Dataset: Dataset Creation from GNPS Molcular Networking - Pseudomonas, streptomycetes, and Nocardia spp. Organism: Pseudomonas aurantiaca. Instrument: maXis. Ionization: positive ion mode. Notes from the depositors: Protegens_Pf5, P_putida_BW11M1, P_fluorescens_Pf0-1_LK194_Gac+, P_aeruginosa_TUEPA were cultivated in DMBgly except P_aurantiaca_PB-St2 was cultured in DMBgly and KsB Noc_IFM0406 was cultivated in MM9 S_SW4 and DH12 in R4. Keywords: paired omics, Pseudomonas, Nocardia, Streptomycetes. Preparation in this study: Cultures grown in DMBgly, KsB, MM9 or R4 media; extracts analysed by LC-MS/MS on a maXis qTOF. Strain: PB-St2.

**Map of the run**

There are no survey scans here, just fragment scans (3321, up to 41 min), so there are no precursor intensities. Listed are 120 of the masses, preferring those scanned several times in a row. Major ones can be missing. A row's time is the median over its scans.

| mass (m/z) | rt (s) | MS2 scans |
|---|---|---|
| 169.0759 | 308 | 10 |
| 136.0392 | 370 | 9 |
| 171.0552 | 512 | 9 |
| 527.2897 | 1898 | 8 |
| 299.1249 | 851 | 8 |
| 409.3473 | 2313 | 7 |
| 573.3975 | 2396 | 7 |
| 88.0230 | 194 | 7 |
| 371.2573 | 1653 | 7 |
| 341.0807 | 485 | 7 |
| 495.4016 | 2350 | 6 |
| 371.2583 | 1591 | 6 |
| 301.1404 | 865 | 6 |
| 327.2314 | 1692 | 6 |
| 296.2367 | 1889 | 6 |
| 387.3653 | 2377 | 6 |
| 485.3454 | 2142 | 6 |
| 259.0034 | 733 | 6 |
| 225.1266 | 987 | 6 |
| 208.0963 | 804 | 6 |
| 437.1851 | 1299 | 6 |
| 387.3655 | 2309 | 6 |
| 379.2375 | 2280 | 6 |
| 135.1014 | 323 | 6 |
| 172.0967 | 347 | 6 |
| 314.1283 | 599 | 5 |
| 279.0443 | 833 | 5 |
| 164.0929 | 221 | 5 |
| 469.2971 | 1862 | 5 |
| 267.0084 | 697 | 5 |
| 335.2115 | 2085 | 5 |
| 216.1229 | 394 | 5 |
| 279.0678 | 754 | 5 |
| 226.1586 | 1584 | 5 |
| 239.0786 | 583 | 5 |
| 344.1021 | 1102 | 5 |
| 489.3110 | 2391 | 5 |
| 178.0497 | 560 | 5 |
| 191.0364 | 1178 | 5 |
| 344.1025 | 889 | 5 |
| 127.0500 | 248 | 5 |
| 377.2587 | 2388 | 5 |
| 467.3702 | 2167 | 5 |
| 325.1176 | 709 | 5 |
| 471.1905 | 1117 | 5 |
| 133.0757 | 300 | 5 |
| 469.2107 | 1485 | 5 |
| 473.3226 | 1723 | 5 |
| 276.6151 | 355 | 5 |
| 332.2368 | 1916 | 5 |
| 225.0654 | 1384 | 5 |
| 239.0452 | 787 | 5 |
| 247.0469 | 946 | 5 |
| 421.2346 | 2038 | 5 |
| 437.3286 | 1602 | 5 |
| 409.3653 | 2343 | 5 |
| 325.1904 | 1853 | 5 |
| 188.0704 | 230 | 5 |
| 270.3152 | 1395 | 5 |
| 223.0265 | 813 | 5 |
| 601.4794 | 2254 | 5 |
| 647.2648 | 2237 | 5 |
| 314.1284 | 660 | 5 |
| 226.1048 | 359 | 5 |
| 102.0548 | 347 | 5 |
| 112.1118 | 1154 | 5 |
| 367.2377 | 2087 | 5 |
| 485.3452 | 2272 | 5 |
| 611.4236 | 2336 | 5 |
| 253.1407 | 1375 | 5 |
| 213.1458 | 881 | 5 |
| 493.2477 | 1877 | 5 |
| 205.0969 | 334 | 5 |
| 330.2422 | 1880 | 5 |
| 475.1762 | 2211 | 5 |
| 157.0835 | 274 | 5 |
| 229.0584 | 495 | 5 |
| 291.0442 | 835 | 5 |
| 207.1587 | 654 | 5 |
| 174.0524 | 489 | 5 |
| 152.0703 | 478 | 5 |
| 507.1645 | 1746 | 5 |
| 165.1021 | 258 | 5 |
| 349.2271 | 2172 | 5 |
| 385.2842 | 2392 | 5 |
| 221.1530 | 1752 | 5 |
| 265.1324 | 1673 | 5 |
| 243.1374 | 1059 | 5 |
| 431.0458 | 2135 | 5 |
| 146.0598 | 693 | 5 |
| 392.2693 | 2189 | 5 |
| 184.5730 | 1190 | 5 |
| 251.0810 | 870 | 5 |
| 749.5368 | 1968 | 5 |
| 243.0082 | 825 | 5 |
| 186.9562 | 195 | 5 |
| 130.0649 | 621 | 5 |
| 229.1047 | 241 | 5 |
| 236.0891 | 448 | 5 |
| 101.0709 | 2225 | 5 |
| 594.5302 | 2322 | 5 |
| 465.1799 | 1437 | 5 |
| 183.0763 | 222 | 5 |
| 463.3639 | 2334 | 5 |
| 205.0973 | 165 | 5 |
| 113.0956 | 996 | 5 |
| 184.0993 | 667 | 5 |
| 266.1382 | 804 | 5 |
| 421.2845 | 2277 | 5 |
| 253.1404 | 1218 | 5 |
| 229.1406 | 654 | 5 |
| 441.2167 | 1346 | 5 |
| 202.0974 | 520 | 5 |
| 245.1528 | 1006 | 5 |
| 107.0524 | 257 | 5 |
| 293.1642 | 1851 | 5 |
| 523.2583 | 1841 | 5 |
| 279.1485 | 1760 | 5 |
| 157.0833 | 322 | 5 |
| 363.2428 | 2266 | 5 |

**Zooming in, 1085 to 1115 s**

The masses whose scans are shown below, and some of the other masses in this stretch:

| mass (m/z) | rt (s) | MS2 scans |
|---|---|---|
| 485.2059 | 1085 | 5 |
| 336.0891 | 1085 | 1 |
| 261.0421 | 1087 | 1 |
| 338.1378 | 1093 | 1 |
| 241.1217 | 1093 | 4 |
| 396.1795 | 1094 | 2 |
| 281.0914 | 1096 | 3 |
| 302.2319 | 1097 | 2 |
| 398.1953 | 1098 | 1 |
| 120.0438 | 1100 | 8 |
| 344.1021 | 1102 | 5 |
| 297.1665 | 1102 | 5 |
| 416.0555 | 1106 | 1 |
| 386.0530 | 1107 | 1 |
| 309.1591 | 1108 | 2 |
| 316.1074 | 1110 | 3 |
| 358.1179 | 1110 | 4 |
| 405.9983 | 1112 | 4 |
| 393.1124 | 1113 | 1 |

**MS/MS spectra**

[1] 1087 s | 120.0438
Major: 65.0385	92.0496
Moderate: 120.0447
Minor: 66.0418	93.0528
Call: [M+H-H2O]+ of C7H7NO2; probably 2-Aminobenzoic acid, Nc1ccccc1C(=O)O or a near isomer.
Possible structures for C7H7NO2 [M+H-H2O]+ (probability): 2-Aminobenzoic acid, Nc1ccccc1C(=O)O: 47% | none of these: 53%
Fragment ions: 120.0447 C7H6NO+ (precursor) | 92.0496 C6H6N+ | 65.0385 C5H5+

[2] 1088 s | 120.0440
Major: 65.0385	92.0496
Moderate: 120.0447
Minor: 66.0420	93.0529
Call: [M+H-H2O]+ of C7H7NO2; probably 2-Aminobenzoic acid, Nc1ccccc1C(=O)O or a near isomer.
Possible structures for C7H7NO2 [M+H-H2O]+ (probability): 2-Aminobenzoic acid, Nc1ccccc1C(=O)O: 47% | none of these: 53%
Fragment ions: 120.0447 C7H6NO+ (precursor) | 92.0496 C6H6N+ | 65.0385 C5H5+

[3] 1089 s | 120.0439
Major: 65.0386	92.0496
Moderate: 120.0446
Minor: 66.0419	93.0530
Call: [M+H-H2O]+ of C7H7NO2; probably 2-Aminobenzoic acid, Nc1ccccc1C(=O)O or a near isomer.
Possible structures for C7H7NO2 [M+H-H2O]+ (probability): 2-Aminobenzoic acid, Nc1ccccc1C(=O)O: 47% | none of these: 53%
Fragment ions: 120.0446 C7H6NO+ (precursor) | 92.0496 C6H6N+ | 65.0386 C5H5+

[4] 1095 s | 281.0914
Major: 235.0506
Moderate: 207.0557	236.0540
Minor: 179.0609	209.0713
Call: Ion C16H13N2O3+, likely [M+H]+ of C16H12N2O3; structure open.
Fragment ions: 209.0713 C13H9N2O+ | 207.0557 C13H7N2O+ | 179.0609 C12H7N2+

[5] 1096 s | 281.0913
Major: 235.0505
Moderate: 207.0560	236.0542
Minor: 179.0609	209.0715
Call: Ion C16H13N2O3+, likely [M+H]+ of C16H12N2O3; structure open.
Fragment ions: 209.0715 C13H9N2O+ | 207.0560 C13H7N2O+ | 179.0609 C12H7N2+

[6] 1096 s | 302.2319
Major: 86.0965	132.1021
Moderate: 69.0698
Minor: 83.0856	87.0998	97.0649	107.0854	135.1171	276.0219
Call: Ion C16H32NO4+, likely [M+H]+ of C16H31NO4; structure open.
Fragment ions: 135.1171 C10H15+ | 132.1021 C6H14NO2+ | 107.0854 C8H11+ | 97.0649 C6H9O+ | 86.0965 C5H12N+ | 83.0856 C6H11+ | 69.0698 C5H9+

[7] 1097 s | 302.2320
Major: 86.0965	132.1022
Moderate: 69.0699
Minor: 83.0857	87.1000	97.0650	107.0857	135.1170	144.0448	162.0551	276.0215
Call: Ion C16H32NO4+, likely [M+H]+ of C16H31NO4; structure open.
Fragment ions: 135.1170 C10H15+ | 132.1022 C6H14NO2+ | 107.0857 C8H11+ | 97.0650 C6H9O+ | 86.0965 C5H12N+ | 83.0857 C6H11+ | 69.0699 C5H9+

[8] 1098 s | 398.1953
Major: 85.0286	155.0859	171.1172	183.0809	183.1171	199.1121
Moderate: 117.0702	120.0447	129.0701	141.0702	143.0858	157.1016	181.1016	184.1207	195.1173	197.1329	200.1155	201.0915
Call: Tentative composition C23H28NO5+.
Fragment ions: 201.0915 C13H13O2+ | 199.1121 C14H15O+ | 197.1329 C15H17+ | 195.1173 C15H15+ | 183.1171 C14H15+ | 183.0809 C13H11O+ | 181.1016 C14H13+ | 171.1172 C13H15+ | 157.1016 C12H13+ | 155.0859 C12H11+ | 143.0858 C11H11+ | 141.0702 C11H9+ | 129.0701 C10H9+ | 117.0702 C9H9+ | 85.0286 C4H5O2+

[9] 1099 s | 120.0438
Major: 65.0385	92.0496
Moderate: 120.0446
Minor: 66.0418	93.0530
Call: [M+H-H2O]+ of C7H7NO2; probably 2-Aminobenzoic acid, Nc1ccccc1C(=O)O or a near isomer.
Possible structures for C7H7NO2 [M+H-H2O]+ (probability): 2-Aminobenzoic acid, Nc1ccccc1C(=O)O: 24% | none of these: 76%
Fragment ions: 120.0446 C7H6NO+ (precursor) | 92.0496 C6H6N+ | 65.0385 C5H5+

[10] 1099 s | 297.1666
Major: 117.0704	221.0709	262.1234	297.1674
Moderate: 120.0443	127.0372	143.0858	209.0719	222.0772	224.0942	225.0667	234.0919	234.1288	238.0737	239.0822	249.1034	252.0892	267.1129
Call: Composition C14H26NaO5+; not identified further. This ion alone may not settle the call. Some main peaks are unassigned, so the spectrum may be mixed.

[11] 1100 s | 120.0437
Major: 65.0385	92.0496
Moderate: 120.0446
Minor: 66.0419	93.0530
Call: [M+H-H2O]+ of C7H7NO2; probably 2-Aminobenzoic acid, Nc1ccccc1C(=O)O or a near isomer.
Possible structures for C7H7NO2 [M+H-H2O]+ (probability): 2-Aminobenzoic acid, Nc1ccccc1C(=O)O: 47% | none of these: 53%
Fragment ions: 120.0446 C7H6NO+ (precursor) | 92.0496 C6H6N+ | 65.0385 C5H5+

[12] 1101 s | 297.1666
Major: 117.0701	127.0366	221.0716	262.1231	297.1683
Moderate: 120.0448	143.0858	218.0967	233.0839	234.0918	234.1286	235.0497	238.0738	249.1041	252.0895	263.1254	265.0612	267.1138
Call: Composition C14H26NaO5+; not identified further. This ion alone may not settle the call. Some main peaks are unassigned, so the spectrum may be mixed.

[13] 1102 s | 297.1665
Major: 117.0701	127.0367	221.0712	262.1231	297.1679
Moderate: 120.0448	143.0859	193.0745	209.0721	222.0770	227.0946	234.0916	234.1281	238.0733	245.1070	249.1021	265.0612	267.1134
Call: Composition C14H26NaO5+; not identified further. This ion alone may not settle the call. Some main peaks are unassigned, so the spectrum may be mixed.

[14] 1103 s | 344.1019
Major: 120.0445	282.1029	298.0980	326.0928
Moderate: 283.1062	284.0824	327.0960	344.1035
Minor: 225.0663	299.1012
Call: Ion C20H14N3O3+, likely [M+H]+ of C20H13N3O3; structure open.
Fragment ions: 344.1035 C20H14N3O3+ (precursor) | 326.0928 C20H12N3O2+ | 298.0980 C19H12N3O+ | 284.0824 C18H10N3O+ | 282.1029 C19H12N3+ | 225.0663 C13H9N2O2+ | 120.0445 C7H6NO+

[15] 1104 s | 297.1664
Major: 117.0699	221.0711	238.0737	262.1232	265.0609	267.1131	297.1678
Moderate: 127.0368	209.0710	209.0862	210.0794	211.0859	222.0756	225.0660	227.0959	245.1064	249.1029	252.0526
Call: Composition C14H26NaO5+; not identified further. This ion alone may not settle the call. Some main peaks are unassigned, so the spectrum may be mixed.

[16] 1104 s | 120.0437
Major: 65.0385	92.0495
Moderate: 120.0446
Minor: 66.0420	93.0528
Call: [M+H-H2O]+ of C7H7NO2; probably 2-Aminobenzoic acid, Nc1ccccc1C(=O)O or a near isomer.
Possible structures for C7H7NO2 [M+H-H2O]+ (probability): 2-Aminobenzoic acid, Nc1ccccc1C(=O)O: 47% | none of these: 53%
Fragment ions: 120.0446 C7H6NO+ (precursor) | 92.0495 C6H6N+ | 65.0385 C5H5+

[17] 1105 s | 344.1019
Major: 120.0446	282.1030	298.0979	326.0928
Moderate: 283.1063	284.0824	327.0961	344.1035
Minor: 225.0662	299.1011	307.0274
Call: Ion C20H14N3O3+, likely [M+H]+ of C20H13N3O3; structure open.
Fragment ions: 344.1035 C20H14N3O3+ (precursor) | 326.0928 C20H12N3O2+ | 298.0979 C19H12N3O+ | 284.0824 C18H10N3O+ | 282.1030 C19H12N3+ | 225.0662 C13H9N2O2+ | 120.0446 C7H6NO+

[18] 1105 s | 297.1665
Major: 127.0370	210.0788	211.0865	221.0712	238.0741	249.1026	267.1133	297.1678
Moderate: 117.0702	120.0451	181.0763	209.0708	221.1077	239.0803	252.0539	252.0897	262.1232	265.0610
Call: Composition C14H26NaO5+; not identified further. This ion alone may not settle the call. Some main peaks are unassigned, so the spectrum may be mixed.

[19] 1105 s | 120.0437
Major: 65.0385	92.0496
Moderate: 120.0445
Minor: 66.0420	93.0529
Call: [M+H-H2O]+ of C7H7NO2; probably 2-Aminobenzoic acid, Nc1ccccc1C(=O)O or a near isomer.
Possible structures for C7H7NO2 [M+H-H2O]+ (probability): 2-Aminobenzoic acid, Nc1ccccc1C(=O)O: 47% | none of these: 53%
Fragment ions: 120.0445 C7H6NO+ (precursor) | 92.0496 C6H6N+ | 65.0385 C5H5+

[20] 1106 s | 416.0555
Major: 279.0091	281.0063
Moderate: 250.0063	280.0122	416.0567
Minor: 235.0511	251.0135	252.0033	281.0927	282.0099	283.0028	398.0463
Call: Candidate ion formulas, none certain: C21H15NNaO5S+, score 0.47. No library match.

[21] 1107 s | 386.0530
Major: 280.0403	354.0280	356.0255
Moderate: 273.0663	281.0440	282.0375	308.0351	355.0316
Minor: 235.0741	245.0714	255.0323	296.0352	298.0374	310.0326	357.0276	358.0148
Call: Ion C18H13ClN3O5+, likely [M+H]+ of C18H12ClN3O5; structure open.
Fragment ions: 354.0280 C17H9ClN3O4+ | 308.0351 C17H9ClN2O2+• | 298.0374 C15H9ClN3O2+ | 280.0403 C16H9ClN2O+• | 273.0663 C17H9N2O2+ | 255.0323 C14H8ClN2O+ | 245.0714 C16H9N2O+

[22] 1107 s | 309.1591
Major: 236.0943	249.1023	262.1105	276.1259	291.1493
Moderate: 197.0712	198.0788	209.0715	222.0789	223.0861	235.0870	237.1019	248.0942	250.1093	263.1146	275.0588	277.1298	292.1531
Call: Ion C19H21N2O2+, likely [M+H]+ of C19H20N2O2; structure open.
Fragment ions: 291.1493 C19H19N2O+ | 276.1259 C18H16N2O+• | 262.1105 C17H14N2O+• | 250.1093 C16H14N2O+• | 249.1023 C16H13N2O+ | 248.0942 C16H12N2O+• | 237.1019 C15H13N2O+ | 236.0943 C15H12N2O+• | 235.0870 C15H11N2O+ | 223.0861 C14H11N2O+ | 222.0789 C14H10N2O+• | 209.0715 C13H9N2O+ | 198.0788 C12H10N2O+• | 197.0712 C12H9N2O+

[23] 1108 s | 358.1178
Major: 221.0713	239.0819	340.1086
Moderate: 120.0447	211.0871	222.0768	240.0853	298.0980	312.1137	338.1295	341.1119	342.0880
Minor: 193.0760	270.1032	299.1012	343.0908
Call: Ion C21H16N3O3+, likely [M+H]+ of C21H15N3O3; structure open.
Fragment ions: 342.0880 C20H12N3O3+ | 340.1086 C21H14N3O2+ | 312.1137 C20H14N3O+ | 298.0980 C19H12N3O+ | 270.1032 C18H12N3+ | 239.0819 C14H11N2O2+ | 221.0713 C14H9N2O+ | 211.0871 C13H11N2O+ | 193.0760 C13H9N2+ | 120.0447 C7H6NO+

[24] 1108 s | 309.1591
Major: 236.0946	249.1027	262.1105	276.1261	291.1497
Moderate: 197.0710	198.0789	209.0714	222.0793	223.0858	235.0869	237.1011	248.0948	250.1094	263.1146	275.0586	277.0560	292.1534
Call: Ion C19H21N2O2+, likely [M+H]+ of C19H20N2O2; structure open.
Fragment ions: 291.1497 C19H19N2O+ | 276.1261 C18H16N2O+• | 262.1105 C17H14N2O+• | 250.1094 C16H14N2O+• | 249.1027 C16H13N2O+ | 248.0948 C16H12N2O+• | 237.1011 C15H13N2O+ | 236.0946 C15H12N2O+• | 235.0869 C15H11N2O+ | 223.0858 C14H11N2O+ | 222.0793 C14H10N2O+• | 209.0714 C13H9N2O+ | 198.0789 C12H10N2O+• | 197.0710 C12H9N2O+

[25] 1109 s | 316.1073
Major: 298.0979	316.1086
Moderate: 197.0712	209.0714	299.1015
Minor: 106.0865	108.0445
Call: Ion C19H14N3O2+, likely [M+H]+ of C19H13N3O2; structure open.
Fragment ions: 316.1086 C19H14N3O2+ (precursor) | 298.0979 C19H12N3O+ | 209.0714 C13H9N2O+ | 197.0712 C12H9N2O+ | 108.0445 C6H6NO+

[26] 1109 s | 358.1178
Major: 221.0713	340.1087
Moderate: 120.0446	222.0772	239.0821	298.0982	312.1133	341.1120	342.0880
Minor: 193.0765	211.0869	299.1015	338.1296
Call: Ion C21H16N3O3+, likely [M+H]+ of C21H15N3O3; structure open.
Fragment ions: 342.0880 C20H12N3O3+ | 340.1087 C21H14N3O2+ | 312.1133 C20H14N3O+ | 298.0982 C19H12N3O+ | 239.0821 C14H11N2O2+ | 221.0713 C14H9N2O+ | 211.0869 C13H11N2O+ | 193.0765 C13H9N2+ | 120.0446 C7H6NO+

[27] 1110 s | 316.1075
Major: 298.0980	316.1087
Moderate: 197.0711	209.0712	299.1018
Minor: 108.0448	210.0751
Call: Ion C19H14N3O2+, likely [M+H]+ of C19H13N3O2; structure open.
Fragment ions: 316.1087 C19H14N3O2+ (precursor) | 298.0980 C19H12N3O+ | 209.0712 C13H9N2O+ | 197.0711 C12H9N2O+ | 108.0448 C6H6NO+

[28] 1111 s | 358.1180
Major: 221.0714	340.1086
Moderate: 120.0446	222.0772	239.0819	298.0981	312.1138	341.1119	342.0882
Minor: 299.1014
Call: Ion C21H16N3O3+, likely [M+H]+ of C21H15N3O3; structure open.
Fragment ions: 342.0882 C20H12N3O3+ | 340.1086 C21H14N3O2+ | 312.1138 C20H14N3O+ | 298.0981 C19H12N3O+ | 239.0819 C14H11N2O2+ | 221.0714 C14H9N2O+ | 120.0446 C7H6NO+

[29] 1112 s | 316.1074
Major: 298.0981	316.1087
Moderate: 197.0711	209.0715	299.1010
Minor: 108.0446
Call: Ion C19H14N3O2+, likely [M+H]+ of C19H13N3O2; structure open.
Fragment ions: 316.1087 C19H14N3O2+ (precursor) | 298.0981 C19H12N3O+ | 209.0715 C13H9N2O+ | 197.0711 C12H9N2O+ | 108.0446 C6H6NO+

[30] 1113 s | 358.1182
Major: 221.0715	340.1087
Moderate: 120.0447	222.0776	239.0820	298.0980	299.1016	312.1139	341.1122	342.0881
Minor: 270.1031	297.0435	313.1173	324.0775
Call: Ion C21H16N3O3+, likely [M+H]+ of C21H15N3O3; structure open.
Fragment ions: 342.0881 C20H12N3O3+ | 340.1087 C21H14N3O2+ | 312.1139 C20H14N3O+ | 298.0980 C19H12N3O+ | 270.1031 C18H12N3+ | 239.0820 C14H11N2O2+ | 221.0715 C14H9N2O+ | 120.0447 C7H6NO+

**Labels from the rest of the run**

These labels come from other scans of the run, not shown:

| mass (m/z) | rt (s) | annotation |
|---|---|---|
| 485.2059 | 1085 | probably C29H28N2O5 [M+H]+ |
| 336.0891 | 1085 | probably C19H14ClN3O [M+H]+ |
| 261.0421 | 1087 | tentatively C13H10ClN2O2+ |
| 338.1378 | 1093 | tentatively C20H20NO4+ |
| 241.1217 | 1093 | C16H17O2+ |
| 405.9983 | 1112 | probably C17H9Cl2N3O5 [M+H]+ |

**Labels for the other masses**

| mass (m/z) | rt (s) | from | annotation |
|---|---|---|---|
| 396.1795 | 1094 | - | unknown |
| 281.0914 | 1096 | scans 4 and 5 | probably C16H12N2O3 [M+H]+ |
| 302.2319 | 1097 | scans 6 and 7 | probably C16H31NO4 [M+H]+ |
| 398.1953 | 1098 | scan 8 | tentatively C23H28NO5+ |
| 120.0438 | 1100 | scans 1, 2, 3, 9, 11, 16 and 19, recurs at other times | likely 2-Aminobenzoic acid or an isomer, C7H7NO2 [M+H-H2O]+ (perhaps background, or a peak's tail) |
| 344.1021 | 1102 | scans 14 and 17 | probably C20H13N3O3 [M+H]+ |
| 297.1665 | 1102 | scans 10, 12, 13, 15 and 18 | probably C14H26NaO5+ (the spectrum may be mixed) |
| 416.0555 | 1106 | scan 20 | unknown |
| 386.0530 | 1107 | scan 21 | probably C18H12ClN3O5 [M+H]+ |
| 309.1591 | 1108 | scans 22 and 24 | probably C19H20N2O2 [M+H]+ |
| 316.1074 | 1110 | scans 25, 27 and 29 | probably C19H13N3O2 [M+H]+ |
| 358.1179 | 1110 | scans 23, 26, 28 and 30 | probably C21H15N3O3 [M+H]+ |
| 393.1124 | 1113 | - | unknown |